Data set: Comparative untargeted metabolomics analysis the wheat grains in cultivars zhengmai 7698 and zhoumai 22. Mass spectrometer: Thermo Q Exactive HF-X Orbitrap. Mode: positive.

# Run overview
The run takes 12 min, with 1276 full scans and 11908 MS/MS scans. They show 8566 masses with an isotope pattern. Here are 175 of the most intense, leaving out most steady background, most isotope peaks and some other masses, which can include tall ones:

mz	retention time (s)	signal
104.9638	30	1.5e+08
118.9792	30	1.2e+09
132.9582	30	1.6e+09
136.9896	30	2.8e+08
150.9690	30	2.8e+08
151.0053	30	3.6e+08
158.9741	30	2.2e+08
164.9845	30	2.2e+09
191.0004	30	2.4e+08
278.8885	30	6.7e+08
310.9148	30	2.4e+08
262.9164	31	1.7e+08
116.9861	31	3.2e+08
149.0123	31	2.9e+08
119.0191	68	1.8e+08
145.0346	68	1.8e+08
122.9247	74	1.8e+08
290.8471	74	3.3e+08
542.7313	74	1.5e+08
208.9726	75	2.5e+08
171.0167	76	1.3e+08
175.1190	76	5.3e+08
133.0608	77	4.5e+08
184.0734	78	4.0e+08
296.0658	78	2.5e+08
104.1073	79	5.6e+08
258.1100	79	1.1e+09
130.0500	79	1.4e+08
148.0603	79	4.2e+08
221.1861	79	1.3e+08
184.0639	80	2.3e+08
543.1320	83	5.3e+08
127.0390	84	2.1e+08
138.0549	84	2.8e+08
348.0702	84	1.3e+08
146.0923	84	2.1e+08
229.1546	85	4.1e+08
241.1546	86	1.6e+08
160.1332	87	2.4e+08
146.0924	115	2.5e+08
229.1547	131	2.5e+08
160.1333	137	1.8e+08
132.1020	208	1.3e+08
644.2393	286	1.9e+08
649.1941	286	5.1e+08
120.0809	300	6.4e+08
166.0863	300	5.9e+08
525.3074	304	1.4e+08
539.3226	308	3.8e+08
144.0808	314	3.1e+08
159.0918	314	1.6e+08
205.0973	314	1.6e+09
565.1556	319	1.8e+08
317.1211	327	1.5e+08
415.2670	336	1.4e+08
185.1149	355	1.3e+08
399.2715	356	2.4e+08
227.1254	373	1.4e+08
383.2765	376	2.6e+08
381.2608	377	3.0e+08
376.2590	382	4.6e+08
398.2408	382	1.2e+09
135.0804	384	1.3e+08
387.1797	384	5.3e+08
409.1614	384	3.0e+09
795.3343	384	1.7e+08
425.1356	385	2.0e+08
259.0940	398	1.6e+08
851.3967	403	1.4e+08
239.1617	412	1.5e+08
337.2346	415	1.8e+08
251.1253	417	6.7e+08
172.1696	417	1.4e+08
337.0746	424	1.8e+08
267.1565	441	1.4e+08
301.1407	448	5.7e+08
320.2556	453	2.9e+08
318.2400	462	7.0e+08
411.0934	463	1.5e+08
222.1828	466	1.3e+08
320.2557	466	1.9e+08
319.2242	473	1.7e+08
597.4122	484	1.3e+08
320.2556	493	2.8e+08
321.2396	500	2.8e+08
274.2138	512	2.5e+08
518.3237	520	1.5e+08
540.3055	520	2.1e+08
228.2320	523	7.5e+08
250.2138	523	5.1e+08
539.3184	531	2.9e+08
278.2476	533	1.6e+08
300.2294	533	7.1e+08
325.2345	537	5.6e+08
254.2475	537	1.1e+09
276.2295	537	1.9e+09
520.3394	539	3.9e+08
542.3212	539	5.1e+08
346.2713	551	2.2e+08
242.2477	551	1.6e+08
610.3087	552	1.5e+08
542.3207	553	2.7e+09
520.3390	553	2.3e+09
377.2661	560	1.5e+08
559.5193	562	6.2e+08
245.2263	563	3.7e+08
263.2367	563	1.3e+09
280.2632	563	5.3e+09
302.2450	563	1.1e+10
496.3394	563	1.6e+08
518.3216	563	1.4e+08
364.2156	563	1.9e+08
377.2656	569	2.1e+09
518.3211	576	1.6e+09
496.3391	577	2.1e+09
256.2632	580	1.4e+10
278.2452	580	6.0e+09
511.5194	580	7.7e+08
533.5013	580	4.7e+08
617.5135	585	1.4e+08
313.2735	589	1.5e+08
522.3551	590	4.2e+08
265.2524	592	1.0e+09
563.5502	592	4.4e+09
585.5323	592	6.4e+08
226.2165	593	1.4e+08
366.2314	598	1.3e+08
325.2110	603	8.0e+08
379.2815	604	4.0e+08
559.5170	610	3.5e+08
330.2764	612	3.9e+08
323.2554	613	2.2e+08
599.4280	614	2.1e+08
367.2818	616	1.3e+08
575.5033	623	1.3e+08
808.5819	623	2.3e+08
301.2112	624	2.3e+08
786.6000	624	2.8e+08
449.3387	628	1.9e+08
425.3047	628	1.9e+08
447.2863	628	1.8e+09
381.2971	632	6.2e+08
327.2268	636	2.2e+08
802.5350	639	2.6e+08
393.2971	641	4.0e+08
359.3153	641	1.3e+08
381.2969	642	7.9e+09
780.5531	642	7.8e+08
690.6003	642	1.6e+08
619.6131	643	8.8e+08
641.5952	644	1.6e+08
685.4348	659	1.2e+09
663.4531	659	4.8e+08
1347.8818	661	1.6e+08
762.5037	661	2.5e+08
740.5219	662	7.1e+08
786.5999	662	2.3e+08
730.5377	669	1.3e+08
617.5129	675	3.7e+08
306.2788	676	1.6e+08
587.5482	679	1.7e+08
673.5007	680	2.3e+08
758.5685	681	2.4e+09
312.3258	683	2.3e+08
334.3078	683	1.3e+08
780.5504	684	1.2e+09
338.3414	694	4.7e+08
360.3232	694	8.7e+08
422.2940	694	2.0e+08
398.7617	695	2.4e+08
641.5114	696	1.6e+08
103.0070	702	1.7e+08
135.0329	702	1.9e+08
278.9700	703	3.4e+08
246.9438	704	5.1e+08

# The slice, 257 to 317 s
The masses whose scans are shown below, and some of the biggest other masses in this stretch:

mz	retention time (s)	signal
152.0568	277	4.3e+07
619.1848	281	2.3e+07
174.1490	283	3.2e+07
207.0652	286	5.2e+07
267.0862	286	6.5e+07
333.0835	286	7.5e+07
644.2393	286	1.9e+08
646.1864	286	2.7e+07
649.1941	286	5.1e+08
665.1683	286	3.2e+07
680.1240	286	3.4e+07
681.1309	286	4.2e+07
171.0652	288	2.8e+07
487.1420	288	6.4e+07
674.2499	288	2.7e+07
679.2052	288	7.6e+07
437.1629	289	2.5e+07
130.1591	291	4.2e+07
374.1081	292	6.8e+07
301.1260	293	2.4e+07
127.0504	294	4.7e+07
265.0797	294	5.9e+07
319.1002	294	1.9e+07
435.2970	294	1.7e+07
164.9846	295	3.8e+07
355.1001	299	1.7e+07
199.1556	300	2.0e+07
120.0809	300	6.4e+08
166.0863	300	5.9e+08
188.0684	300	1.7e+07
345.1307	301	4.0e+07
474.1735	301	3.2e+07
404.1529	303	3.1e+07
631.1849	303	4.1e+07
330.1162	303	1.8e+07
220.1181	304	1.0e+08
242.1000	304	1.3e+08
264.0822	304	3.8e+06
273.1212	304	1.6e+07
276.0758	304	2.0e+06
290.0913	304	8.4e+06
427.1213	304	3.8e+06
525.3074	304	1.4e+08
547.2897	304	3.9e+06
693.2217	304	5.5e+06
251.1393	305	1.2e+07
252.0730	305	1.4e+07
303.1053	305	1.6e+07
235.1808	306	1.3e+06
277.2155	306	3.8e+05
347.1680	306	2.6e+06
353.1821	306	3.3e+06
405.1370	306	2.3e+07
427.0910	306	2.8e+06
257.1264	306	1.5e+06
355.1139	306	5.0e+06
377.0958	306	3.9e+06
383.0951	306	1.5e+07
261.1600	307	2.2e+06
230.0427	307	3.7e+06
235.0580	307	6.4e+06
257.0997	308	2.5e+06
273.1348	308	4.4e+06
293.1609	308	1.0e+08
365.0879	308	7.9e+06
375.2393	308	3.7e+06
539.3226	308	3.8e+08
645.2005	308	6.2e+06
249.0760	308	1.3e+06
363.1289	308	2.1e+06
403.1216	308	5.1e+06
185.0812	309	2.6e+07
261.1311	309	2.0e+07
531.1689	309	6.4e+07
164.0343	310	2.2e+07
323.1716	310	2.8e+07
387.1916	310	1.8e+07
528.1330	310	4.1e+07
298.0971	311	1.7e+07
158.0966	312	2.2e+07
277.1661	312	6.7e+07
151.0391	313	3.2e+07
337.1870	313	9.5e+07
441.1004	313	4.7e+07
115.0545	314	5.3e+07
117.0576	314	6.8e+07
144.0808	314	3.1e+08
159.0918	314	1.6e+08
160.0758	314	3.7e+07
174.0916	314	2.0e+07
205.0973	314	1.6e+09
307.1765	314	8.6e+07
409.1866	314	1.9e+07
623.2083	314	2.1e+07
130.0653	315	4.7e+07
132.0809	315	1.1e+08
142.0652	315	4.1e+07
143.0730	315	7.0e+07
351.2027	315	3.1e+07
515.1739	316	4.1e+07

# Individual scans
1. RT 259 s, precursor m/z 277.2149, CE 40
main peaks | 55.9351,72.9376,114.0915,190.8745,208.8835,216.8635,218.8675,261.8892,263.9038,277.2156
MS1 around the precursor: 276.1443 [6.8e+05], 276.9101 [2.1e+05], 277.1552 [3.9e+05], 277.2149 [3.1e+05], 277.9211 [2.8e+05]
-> Likely inorganic or metal-containing ion. The spectrum may be mixed.

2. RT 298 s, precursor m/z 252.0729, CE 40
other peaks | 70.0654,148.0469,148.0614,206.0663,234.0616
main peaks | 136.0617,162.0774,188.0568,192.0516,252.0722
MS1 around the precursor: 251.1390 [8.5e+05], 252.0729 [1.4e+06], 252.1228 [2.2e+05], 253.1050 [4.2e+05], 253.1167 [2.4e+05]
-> [M+H]+ of C9H9N5O4; best candidate, uncertain: 2-(9H-purin-6-ylamino)butanedioic acid, O=C(O)CC(Nc1ncnc2[nH]cnc12)C(=O)O. Likely class: Carboxylic acids and derivatives.
Candidates for C9H9N5O4 [M+H]+, with the chance of each: 2-(9H-purin-6-ylamino)butanedioic acid, O=C(O)CC(Nc1ncnc2[nH]cnc12)C(=O)O: 0.69 | not listed: 0.31
Peak assignments: 162.0774 = C7H8N5+ | 188.0568 = C8H6N5O+ | 192.0516 = C7H6N5O2+ | 252.0722 = C9H10N5O4+ (precursor)

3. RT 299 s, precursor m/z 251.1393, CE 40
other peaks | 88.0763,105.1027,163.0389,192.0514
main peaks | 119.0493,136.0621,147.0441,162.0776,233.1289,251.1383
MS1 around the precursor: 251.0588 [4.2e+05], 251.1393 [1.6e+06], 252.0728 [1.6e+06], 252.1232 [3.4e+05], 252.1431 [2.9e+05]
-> Likely formula C13H18N2O3 ([M+H]+, ion C13H19N2O3+).
Candidates for C13H18N2O3 [M+H]+, with the chance of each: 1-Coumaroyl-2-hydroxyputrescine, NCCC(O)CNC(=O)C=Cc1ccc(O)cc1: 0.12 | NCCCCN(O)C(=O)C=Cc1ccc(O)cc1: 0.04 | not listed: 0.84
Peak assignments: 88.0763 = C4H10NO+ | 105.1027 = C4H13N2O+ | 119.0493 = C8H7O+ | 147.0441 = C9H7O2+ | 163.0389 = C9H7O3+ | 233.1289 = C13H17N2O2+ | 251.1383 = C13H19N2O3+ (precursor)

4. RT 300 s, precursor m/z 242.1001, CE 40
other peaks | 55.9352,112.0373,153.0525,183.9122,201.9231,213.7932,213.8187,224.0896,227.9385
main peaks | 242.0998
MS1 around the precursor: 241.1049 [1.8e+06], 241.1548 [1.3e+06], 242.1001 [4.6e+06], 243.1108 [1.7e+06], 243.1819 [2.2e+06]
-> The ion is C9H17NNaO5+.

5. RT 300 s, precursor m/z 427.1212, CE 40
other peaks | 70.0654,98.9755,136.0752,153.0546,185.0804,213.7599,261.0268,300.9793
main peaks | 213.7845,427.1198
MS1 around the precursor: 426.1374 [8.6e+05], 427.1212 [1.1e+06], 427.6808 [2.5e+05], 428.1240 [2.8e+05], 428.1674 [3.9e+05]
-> Small ions: 70.0654 C4H8N+. Possible markers: 70.0654 (proline immonium). No formula scored well. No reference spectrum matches.

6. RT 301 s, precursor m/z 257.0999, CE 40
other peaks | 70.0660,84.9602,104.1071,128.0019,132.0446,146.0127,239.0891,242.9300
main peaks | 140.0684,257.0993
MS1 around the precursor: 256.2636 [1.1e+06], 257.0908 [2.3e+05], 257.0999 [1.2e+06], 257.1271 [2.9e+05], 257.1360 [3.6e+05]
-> Precursor loses H2O to 239.0891. Small ions: 104.1071 C5H14NO+, 70.0660 C4H8N+. Possible markers: 104.1071 (choline), 70.0660 (proline immonium). No formula scored well. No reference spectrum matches.

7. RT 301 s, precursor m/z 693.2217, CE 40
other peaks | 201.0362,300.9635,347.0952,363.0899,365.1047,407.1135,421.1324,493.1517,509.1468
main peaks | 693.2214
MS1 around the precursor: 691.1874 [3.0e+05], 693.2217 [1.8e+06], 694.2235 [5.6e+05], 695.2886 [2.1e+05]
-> Ion formula probably C27H42NaO19+. A better scan would help confirm this.
Peak assignments: 347.0952 = C12H20NaO10+ | 363.0899 = C12H20NaO11+ | 421.1324 = C15H26NaO12+ | 509.1468 = C18H30NaO15+ | 693.2214 = C27H42NaO19+ (precursor)

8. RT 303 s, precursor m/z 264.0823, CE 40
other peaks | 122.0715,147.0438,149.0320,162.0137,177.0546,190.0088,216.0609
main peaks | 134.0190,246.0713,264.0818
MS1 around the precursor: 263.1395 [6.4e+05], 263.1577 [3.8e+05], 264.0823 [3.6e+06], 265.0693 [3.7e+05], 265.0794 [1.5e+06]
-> Elutes with scan 4, and the two masses fit one molecule, C9H17NO5, as [M+Na]+ there and [M+2Na-H]+ here. From this scan alone: Precursor loses H2O to 246.0713. Small ions: 122.0715 C6H8N3+. No formula scored well. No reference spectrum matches.

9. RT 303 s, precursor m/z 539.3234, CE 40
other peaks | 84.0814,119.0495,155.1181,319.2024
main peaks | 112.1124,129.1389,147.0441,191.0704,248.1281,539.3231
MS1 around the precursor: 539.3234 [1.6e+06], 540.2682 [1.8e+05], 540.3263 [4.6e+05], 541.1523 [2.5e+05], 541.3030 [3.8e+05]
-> Likely formula C30H42N4O5 ([M+H]+, ion C30H43N4O5+).
Candidates for C30H42N4O5 [M+H]+, with the chance of each: COc1ccc(C=CC(=O)N2CCCCNCCCNC(c3ccc(O)cc3)CC(=O)NCCC2)cc1OC (in silico): 0.13 | not listed: 0.87
Peak assignments: 84.0814 = C5H10N+ | 112.1124 = C7H14N+ | 119.0495 = C8H7O+ | 129.1389 = C7H17N2+ | 147.0441 = C9H7O2+ | 155.1181 = C8H15N2O+ | 191.0704 = C11H11O3+ | 248.1281 = C14H18NO3+ | 319.2024 = C18H27N2O3+ | 539.3231 = C30H43N4O5+ (precursor)

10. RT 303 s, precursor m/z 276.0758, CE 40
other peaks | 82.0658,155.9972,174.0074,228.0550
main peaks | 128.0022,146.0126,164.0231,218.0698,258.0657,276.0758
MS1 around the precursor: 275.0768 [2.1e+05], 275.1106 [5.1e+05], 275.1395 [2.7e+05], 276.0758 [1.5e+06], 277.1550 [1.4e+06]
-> Likely calcium adduct ion: CaC9H18NO6+.

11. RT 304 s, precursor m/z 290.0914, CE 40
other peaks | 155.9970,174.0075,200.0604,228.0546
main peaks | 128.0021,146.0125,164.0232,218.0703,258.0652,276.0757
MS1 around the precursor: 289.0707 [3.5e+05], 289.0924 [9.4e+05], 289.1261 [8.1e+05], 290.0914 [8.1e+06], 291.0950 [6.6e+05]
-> Likely metal adduct ion.

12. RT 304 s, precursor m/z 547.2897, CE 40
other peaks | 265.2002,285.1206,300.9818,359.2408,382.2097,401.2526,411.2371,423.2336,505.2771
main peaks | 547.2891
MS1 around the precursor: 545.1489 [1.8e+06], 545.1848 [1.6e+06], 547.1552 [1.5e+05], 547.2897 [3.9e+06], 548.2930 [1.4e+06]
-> [M+Na]+ of C29H40N4O5; a weak lead is COc1cc(C=CC(=O)N(CCCNCCCCNCCCN)C(=O)C=Cc2ccc(O)cc2)ccc1O or something close to it. This ion alone may not settle the call.
Peak assignments: 265.2002 = C12H26N4NaO+ | 382.2097 = C20H29N3NaO3+ | 401.2526 = C20H34N4NaO3+ | 411.2371 = C21H32N4NaO3+ | 423.2336 = C28H29N3O+• | 547.2891 = C29H40N4NaO5+ (precursor)

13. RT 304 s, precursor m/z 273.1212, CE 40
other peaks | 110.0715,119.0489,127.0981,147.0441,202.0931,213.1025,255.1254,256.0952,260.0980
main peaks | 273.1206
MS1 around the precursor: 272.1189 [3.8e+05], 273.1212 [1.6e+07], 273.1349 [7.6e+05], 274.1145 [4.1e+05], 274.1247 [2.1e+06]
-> Comes out with scan 3, and the two masses fit one molecule, C13H18N2O3, as [M+H]+ there and [M+Na]+ here. So this ion is probably C13H18N2NaO3+.

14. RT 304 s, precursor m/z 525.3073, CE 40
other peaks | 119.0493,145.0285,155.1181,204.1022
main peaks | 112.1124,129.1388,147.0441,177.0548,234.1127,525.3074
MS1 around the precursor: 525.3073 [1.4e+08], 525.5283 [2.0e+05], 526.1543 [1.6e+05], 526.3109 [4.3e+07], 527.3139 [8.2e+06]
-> Elutes with scan 12, and the two masses fit one molecule, C29H40N4O5, as [M+Na]+ there and [M+H]+ here. [M+H]+ of C29H40N4O5; a weak lead is COc1cc(C=CC(=O)N(CCCNCCCCNCCCN)C(=O)C=Cc2ccc(O)cc2)ccc1O or something close to it.
Candidates for C29H40N4O5 [M+H]+, with the chance of each: COc1cc(C=CC(=O)N(CCCNCCCCNCCCN)C(=O)C=Cc2ccc(O)cc2)ccc1O: 0.35 | not listed: 0.65
Peak assignments: 112.1124 = C7H14N+ | 119.0493 = C8H7O+ | 129.1388 = C7H17N2+ | 145.0285 = C9H5O2+ | 147.0441 = C9H7O2+ | 155.1181 = C8H15N2O+ | 177.0548 = C10H9O3+ | 204.1022 = C12H14NO2+ | 234.1127 = C13H16NO3+ | 525.3074 = C29H41N4O5+ (precursor)

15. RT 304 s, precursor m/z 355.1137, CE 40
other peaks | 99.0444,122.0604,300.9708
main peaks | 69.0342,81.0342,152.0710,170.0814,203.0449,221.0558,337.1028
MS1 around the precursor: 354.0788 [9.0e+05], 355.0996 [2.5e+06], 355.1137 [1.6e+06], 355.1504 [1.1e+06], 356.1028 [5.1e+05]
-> Ion formula probably C15H19N2O8+. The spectrum may be mixed.
Peak assignments: 69.0342 = C4H5O+ | 81.0342 = C5H5O+ | 99.0444 = C5H7O2+ | 122.0604 = C7H8NO+ | 152.0710 = C8H10NO2+ | 170.0814 = C8H12NO3+ | 203.0449 = C10H7N2O3+ | 221.0558 = C10H9N2O4+ | 337.1028 = C15H17N2O7+

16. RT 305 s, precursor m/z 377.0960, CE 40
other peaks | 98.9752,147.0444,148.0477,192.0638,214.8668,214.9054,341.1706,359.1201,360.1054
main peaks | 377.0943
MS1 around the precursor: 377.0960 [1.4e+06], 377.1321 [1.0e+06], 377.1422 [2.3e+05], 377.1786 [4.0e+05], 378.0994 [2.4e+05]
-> No formula scored well. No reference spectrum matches. The spectrum may be mixed.

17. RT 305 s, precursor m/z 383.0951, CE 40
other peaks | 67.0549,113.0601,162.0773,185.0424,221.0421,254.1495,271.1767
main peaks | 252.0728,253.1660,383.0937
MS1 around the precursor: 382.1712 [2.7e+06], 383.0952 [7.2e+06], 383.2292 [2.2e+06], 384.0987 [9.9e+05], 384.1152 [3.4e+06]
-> Likely formula C15H20O10 ([M+Na]+, ion C15H20NaO10+).

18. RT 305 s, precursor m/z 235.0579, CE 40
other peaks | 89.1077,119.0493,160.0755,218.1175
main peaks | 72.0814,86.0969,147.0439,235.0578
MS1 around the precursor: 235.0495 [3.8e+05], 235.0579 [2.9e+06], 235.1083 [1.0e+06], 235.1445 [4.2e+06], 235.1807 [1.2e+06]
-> Small ions: 86.0969 C5H12N+, 72.0814 C4H10N+. Possible markers: 86.0969 (leucine or isoleucine immonium). No formula scored well. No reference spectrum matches. The spectrum may be mixed.

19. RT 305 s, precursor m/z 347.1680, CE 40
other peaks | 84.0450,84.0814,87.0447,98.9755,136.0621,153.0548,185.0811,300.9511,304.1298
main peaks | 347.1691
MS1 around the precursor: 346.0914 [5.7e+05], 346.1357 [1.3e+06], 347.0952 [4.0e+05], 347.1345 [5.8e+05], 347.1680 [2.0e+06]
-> Small ions: 136.0621 C5H6N5+, 87.0447 C4H7O2+, 84.0814 C5H10N+, 84.0450 C4H6NO+. Possible markers: 136.0621 (protonated adenine), 84.0814 (lysine or pipecolate immonium), 84.0450 (glutamate or glutamine fragment). No formula scored well. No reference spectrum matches.

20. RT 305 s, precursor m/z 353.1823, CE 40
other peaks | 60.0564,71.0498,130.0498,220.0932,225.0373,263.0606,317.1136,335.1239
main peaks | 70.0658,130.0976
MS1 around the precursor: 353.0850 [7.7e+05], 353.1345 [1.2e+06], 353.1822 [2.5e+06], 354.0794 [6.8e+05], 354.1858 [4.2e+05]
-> Small ions: 130.0976 C5H12N3O+, 130.0498 C5H8NO3+, 71.0498 C4H7O+, 70.0658 C4H8N+. Possible markers: 70.0658 (proline immonium). Tentative formulas, best first: C16H25N4O5+, score 0.35. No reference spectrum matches. The spectrum may be mixed.

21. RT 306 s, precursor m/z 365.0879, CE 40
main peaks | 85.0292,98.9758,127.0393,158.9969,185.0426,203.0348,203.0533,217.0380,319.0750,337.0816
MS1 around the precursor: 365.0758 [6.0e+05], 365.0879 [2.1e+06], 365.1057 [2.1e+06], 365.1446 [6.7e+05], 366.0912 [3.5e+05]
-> Precursor loses C6H10O5 to 203.0348. Small ions: 127.0393 C6H7O3+, 85.0292 C4H5O2+. No formula scored well. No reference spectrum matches. The spectrum may be mixed.

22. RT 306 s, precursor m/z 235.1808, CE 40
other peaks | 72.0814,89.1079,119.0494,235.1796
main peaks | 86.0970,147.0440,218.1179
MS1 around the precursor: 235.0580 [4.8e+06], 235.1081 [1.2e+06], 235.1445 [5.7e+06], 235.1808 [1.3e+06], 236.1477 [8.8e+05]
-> Ion formula probably C14H23N2O+. A better scan would help confirm this. The spectrum may be mixed.

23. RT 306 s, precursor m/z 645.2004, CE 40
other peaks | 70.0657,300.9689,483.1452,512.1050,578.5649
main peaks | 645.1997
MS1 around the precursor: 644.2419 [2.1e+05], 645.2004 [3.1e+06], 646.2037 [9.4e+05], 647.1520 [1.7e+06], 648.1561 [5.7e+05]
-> Small ions: 70.0657 C4H8N+. Possible markers: 70.0657 (proline immonium). No formula scored well. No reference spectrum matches.

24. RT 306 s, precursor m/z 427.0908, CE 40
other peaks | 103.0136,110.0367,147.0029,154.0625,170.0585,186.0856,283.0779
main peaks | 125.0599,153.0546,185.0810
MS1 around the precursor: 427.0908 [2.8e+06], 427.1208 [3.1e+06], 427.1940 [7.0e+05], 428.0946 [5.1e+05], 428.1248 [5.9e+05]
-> Ion formula probably C15H23O12S+. The spectrum may be mixed.
Candidates for C15H22O12S [M+H]+, with the chance of each: COc1cc(OC2OC(COS(=O)(=O)O)C(O)C(O)C2O)cc(OC)c1OC: 0.09 | COc1cc(OC2OC(CO)C(OS(=O)(=O)O)C(O)C2O)cc(OC)c1OC (in silico): 0.03 | not listed: 0.88
Peak assignments: 125.0599 = C7H9O2+ | 153.0546 = C8H9O3+ | 154.0625 = C8H10O3+• | 185.0810 = C9H13O4+

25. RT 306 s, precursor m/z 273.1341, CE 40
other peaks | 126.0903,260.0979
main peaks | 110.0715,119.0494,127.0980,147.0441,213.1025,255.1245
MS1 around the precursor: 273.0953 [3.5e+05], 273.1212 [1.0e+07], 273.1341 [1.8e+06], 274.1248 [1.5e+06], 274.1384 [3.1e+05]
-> Likely formula C14H16N4O2 ([M+H]+, ion C14H17N4O2+).
Peak assignments: 110.0715 = C5H8N3+ | 119.0494 = C8H7O+ | 127.0980 = C5H11N4+ | 147.0441 = C9H7O2+ | 213.1025 = C13H13N2O+ | 255.1245 = C14H15N4O+

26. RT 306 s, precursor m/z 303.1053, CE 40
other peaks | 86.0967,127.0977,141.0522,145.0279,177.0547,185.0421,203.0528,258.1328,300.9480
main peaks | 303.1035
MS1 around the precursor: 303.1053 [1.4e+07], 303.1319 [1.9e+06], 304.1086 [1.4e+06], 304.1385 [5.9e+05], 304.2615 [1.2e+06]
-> Precursor loses C6H10O5 to 141.0522. Small ions: 127.0977 C5H11N4+, 86.0967 C5H12N+. Tentative formulas, best first: C11H20NaO8+, score 0.41. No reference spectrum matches.

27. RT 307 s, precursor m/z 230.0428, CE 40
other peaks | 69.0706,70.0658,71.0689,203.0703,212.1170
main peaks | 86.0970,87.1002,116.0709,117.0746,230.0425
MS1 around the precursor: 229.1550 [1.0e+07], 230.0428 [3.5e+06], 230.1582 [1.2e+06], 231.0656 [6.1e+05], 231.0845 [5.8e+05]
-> Small ions: 116.0709 C5H10NO2+, 70.0658 C4H8N+. Possible markers: 70.0658 (proline immonium). No formula scored well. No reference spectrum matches.

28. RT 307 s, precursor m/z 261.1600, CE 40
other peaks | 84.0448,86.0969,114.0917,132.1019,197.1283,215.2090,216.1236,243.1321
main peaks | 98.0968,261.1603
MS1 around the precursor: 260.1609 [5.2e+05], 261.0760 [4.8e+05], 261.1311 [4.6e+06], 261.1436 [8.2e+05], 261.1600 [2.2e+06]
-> Likely formula C15H20N2O2 ([M+H]+, ion C15H21N2O2+). The spectrum may be mixed.
Candidates for C15H20N2O2 [M+H]+, with the chance of each: Baptifoline, O=c1cccc2n1CC1CC2CN2CCC(O)CC12: 0.07 | O=c1cccc2n1C(O)C1CC2CN2CCCCC12: 0.04 | not listed: 0.89
Peak assignments: 84.0448 = C4H6NO+ | 86.0969 = C5H12N+ | 98.0968 = C6H12N+ | 114.0917 = C6H12NO+ | 132.1019 = C6H14NO2+ | 197.1283 = C10H17N2O2+ | 261.1603 = C15H21N2O2+ (precursor)

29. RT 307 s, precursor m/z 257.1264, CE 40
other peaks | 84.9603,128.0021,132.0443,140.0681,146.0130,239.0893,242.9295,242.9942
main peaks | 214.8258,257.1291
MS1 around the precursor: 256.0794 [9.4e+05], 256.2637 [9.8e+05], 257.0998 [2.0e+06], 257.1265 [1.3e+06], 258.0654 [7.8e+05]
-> No formula scored well. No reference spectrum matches. The spectrum may be mixed.

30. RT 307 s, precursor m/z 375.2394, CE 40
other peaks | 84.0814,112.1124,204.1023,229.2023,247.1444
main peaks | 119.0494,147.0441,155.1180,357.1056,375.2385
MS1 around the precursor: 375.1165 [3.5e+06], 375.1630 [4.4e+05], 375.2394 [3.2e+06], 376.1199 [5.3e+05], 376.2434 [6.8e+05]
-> Tentative formulas, best first: C20H31N4O3+, score 0.91. The first would be C20H30N4O3 as [M+H]+. If C20H31N4O3+: fragment formulas: 247.1444 C14H19N2O2+, 229.2023 C11H25N4O+, 204.1023 C12H14NO2+, 155.1180 C8H15N2O+, 147.0441 C9H7O2+, 119.0494 C8H7O+, 112.1124 C7H14N+, 84.0814 C5H10N+. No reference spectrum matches. The spectrum may be mixed.

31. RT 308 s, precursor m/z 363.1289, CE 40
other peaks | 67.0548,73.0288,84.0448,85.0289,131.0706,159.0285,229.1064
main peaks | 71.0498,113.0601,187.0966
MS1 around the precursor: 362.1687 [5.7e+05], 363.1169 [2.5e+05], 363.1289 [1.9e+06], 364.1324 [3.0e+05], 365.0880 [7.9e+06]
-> Ion formula probably C15H23O10+.
Peak assignments: 67.0548 = C5H7+ | 71.0498 = C4H7O+ | 73.0288 = C3H5O2+ | 85.0289 = C4H5O2+ | 113.0601 = C6H9O2+ | 131.0706 = C6H11O3+ | 159.0285 = C6H7O5+ | 187.0966 = C9H15O4+

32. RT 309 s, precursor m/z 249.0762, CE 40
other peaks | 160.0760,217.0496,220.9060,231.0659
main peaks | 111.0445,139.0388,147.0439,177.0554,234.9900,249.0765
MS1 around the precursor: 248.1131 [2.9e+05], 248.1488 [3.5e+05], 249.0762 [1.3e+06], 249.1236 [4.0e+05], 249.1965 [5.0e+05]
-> Precursor loses H2O to 231.0659, CH4O to 217.0496. Small ions: 111.0445 C6H7O2+. No formula scored well. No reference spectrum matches. The spectrum may be mixed.

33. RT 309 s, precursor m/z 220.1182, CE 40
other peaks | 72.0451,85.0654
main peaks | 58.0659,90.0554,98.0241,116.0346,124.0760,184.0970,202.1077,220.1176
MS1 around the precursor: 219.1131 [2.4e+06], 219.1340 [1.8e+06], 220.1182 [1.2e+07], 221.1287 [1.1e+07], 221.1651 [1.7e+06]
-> Comes out with scan 4, and the two masses fit one molecule, C9H17NO5, as [M+Na]+ there and [M+H]+ here. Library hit: pantothenic acid; C9H17NO5; [M+H]+; CC(C)(CO)C(O)C(=O)NCCC(=O)O.
Peak assignments: 72.0451 = C3H6NO+ | 85.0654 = C5H9O+ | 90.0554 = C3H8NO2+ | 98.0241 = C4H4NO2+ | 116.0346 = C4H6NO3+ from *C(=O)NCCC(=O)O | 124.0760 = C7H10NO+ | 184.0970 = C9H14NO3+ | 202.1077 = C9H16NO4+ | 220.1176 = C9H18NO5+ (precursor)

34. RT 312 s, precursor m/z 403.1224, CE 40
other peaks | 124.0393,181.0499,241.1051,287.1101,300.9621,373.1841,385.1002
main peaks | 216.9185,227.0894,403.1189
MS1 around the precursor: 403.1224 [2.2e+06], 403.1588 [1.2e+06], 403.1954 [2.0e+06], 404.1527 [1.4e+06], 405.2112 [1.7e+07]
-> No formula scored well. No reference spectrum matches. The spectrum may be mixed.

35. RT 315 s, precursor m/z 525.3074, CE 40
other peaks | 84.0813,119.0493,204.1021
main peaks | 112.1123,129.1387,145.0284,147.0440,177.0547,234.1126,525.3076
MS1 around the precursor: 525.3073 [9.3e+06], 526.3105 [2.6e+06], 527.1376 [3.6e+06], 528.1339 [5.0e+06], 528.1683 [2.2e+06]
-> Elutes with scan 12, and the two masses fit one molecule, C29H40N4O5, as [M+Na]+ there and [M+H]+ here. [M+H]+ of C29H40N4O5; a weak lead is COc1cc(C=CC(=O)N(CCCNCCCCNCCCN)C(=O)C=Cc2ccc(O)cc2)ccc1O or something close to it.
Candidates for C29H40N4O5 [M+H]+, with the chance of each: COc1cc(C=CC(=O)N(CCCNCCCCNCCCN)C(=O)C=Cc2ccc(O)cc2)ccc1O: 0.35 | not listed: 0.65
Peak assignments: 84.0813 = C5H10N+ | 112.1123 = C7H14N+ | 119.0493 = C8H7O+ | 129.1387 = C7H17N2+ | 145.0284 = C9H5O2+ | 147.0440 = C9H7O2+ | 177.0547 = C10H9O3+ | 204.1021 = C12H14NO2+ | 234.1126 = C13H16NO3+ | 525.3076 = C29H41N4O5+ (precursor)

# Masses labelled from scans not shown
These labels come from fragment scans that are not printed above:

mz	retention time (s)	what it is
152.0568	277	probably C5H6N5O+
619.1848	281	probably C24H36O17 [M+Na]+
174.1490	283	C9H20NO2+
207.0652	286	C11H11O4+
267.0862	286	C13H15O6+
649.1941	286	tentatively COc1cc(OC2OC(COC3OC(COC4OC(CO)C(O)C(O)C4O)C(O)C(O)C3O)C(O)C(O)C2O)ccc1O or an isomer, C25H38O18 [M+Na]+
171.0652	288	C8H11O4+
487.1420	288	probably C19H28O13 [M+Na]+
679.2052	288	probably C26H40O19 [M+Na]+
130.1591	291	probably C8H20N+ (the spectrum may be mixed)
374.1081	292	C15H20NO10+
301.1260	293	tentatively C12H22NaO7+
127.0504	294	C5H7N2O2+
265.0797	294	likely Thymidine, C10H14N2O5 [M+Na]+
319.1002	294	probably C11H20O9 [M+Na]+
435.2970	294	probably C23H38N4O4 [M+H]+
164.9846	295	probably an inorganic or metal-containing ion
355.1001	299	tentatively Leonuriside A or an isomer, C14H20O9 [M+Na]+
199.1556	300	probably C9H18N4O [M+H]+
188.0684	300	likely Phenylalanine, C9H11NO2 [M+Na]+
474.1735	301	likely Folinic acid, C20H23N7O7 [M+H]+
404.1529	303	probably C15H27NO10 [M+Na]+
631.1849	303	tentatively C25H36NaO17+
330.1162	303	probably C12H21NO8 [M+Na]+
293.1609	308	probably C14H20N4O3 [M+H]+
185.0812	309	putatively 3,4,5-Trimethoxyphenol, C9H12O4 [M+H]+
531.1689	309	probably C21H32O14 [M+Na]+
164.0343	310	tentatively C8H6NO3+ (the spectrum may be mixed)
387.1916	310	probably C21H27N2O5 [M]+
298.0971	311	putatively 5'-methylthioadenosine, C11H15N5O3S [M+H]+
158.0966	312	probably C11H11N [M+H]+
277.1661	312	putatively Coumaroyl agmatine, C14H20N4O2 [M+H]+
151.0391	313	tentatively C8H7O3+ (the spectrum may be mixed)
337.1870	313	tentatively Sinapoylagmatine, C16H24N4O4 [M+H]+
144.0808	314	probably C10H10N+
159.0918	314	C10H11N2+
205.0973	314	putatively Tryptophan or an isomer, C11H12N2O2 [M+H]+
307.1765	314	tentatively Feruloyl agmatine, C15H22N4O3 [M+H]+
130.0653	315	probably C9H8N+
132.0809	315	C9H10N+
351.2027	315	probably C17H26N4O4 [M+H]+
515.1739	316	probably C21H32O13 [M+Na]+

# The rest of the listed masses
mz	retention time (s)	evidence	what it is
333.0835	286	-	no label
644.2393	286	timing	probably [M+NH4]+ of the molecule that gives 649.1941 (C25H38O18)
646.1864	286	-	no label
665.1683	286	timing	probably [M+K]+ of the molecule that gives 649.1941 (C25H38O18)
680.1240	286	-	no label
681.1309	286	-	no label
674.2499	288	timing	probably [M+NH4]+ of the molecule that gives 679.2052 (C26H40O19)
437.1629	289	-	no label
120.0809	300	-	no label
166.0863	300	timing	probably [M+H]+ of the molecule that gives 188.0684 (likely Phenylalanine)
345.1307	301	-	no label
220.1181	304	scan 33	putatively pantothenic acid, C9H17NO5 [M+H]+
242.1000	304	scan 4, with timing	probably [M+Na]+ of the molecule that gives 220.1181 (putatively pantothenic acid)
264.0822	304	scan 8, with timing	probably [M+2Na-H]+ of the molecule that gives 220.1181 (putatively pantothenic acid)
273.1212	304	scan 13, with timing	probably [M+Na]+ of the molecule that gives 251.1393 (C13H18N2O3)
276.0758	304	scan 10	probably a calcium adduct ion
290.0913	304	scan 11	probably a metal adduct ion
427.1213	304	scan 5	no label
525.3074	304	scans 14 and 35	tentatively COc1cc(C=CC(=O)N(CCCNCCCCNCCCN)C(=O)C=Cc2ccc(O)cc2)ccc1O or an isomer, C29H40N4O5 [M+H]+
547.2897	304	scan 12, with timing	probably [M+Na]+ of the molecule that gives 525.3074 (C29H40N4O5)
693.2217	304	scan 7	tentatively C27H42NaO19+
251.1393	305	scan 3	probably C13H18N2O3 [M+H]+
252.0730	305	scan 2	tentatively 2-(9H-purin-6-ylamino)butanedioic acid, C9H9N5O4 [M+H]+
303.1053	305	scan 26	no label
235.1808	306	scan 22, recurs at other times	tentatively C14H23N2O+ (the spectrum may be mixed) (perhaps background, or a peak's tail)
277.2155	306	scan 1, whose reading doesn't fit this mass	no label
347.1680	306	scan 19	no label
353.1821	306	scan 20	no label
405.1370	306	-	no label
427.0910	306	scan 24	tentatively C15H23O12S+ (the spectrum may be mixed)
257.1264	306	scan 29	no label
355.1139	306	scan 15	tentatively C15H19N2O8+ (the spectrum may be mixed)
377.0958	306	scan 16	no label
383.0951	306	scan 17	probably C15H20O10 [M+Na]+
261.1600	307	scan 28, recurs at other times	probably C15H20N2O2 [M+H]+ (the spectrum may be mixed) (perhaps background, or a peak's tail)
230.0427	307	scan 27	no label
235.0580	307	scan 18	no label
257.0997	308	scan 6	no label
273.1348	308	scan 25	probably C14H16N4O2 [M+H]+
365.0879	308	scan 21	no label
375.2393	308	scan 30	no label
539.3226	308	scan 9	probably C30H42N4O5 [M+H]+
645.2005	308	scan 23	no label
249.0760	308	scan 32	no label
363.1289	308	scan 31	tentatively C15H23O10+
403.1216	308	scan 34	no label
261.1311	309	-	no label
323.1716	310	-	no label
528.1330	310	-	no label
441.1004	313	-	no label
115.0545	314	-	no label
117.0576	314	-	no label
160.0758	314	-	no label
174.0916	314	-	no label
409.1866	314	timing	probably [2M+H]+ of the molecule that gives 205.0973 (putatively Tryptophan or an isomer)
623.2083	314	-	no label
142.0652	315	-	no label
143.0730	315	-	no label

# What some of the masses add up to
- At 286 s, 3 masses probably come from one molecule, tentatively COc1cc(OC2OC(COC3OC(COC4OC(CO)C(O)C(O)C4O)C(O)C(O)C3O)C(O)C(O)C2O)ccc1O or an isomer (C25H38O18): 649.1941 [M+Na]+, 644.2393 [M+NH4]+ and 665.1683 [M+K]+.
- At 288 s, 2 masses probably come from one molecule, C26H40O19: 679.2052 [M+Na]+ and 674.2499 [M+NH4]+.
- At 300 s, 2 masses probably come from one molecule, likely Phenylalanine (C9H11NO2): 188.0684 [M+Na]+ and 166.0863 [M+H]+.
- At 304 s, 3 masses probably come from one molecule, putatively pantothenic acid (C9H17NO5): 220.1181 [M+H]+, 242.1000 [M+Na]+ and 264.0822 [M+2Na-H]+.
- At 304 s, 2 masses probably come from one molecule, tentatively COc1cc(C=CC(=O)N(CCCNCCCCNCCCN)C(=O)C=Cc2ccc(O)cc2)ccc1O or an isomer (C29H40N4O5): 525.3074 [M+H]+ and 547.2897 [M+Na]+.
- At 305 s, 2 masses probably come from one molecule, C13H18N2O3: 251.1393 [M+H]+ and 273.1212 [M+Na]+.
- At 314 s, 2 masses probably come from one molecule, putatively Tryptophan or an isomer (C11H12N2O2): 205.0973 [M+H]+ and 409.1866 [2M+H]+.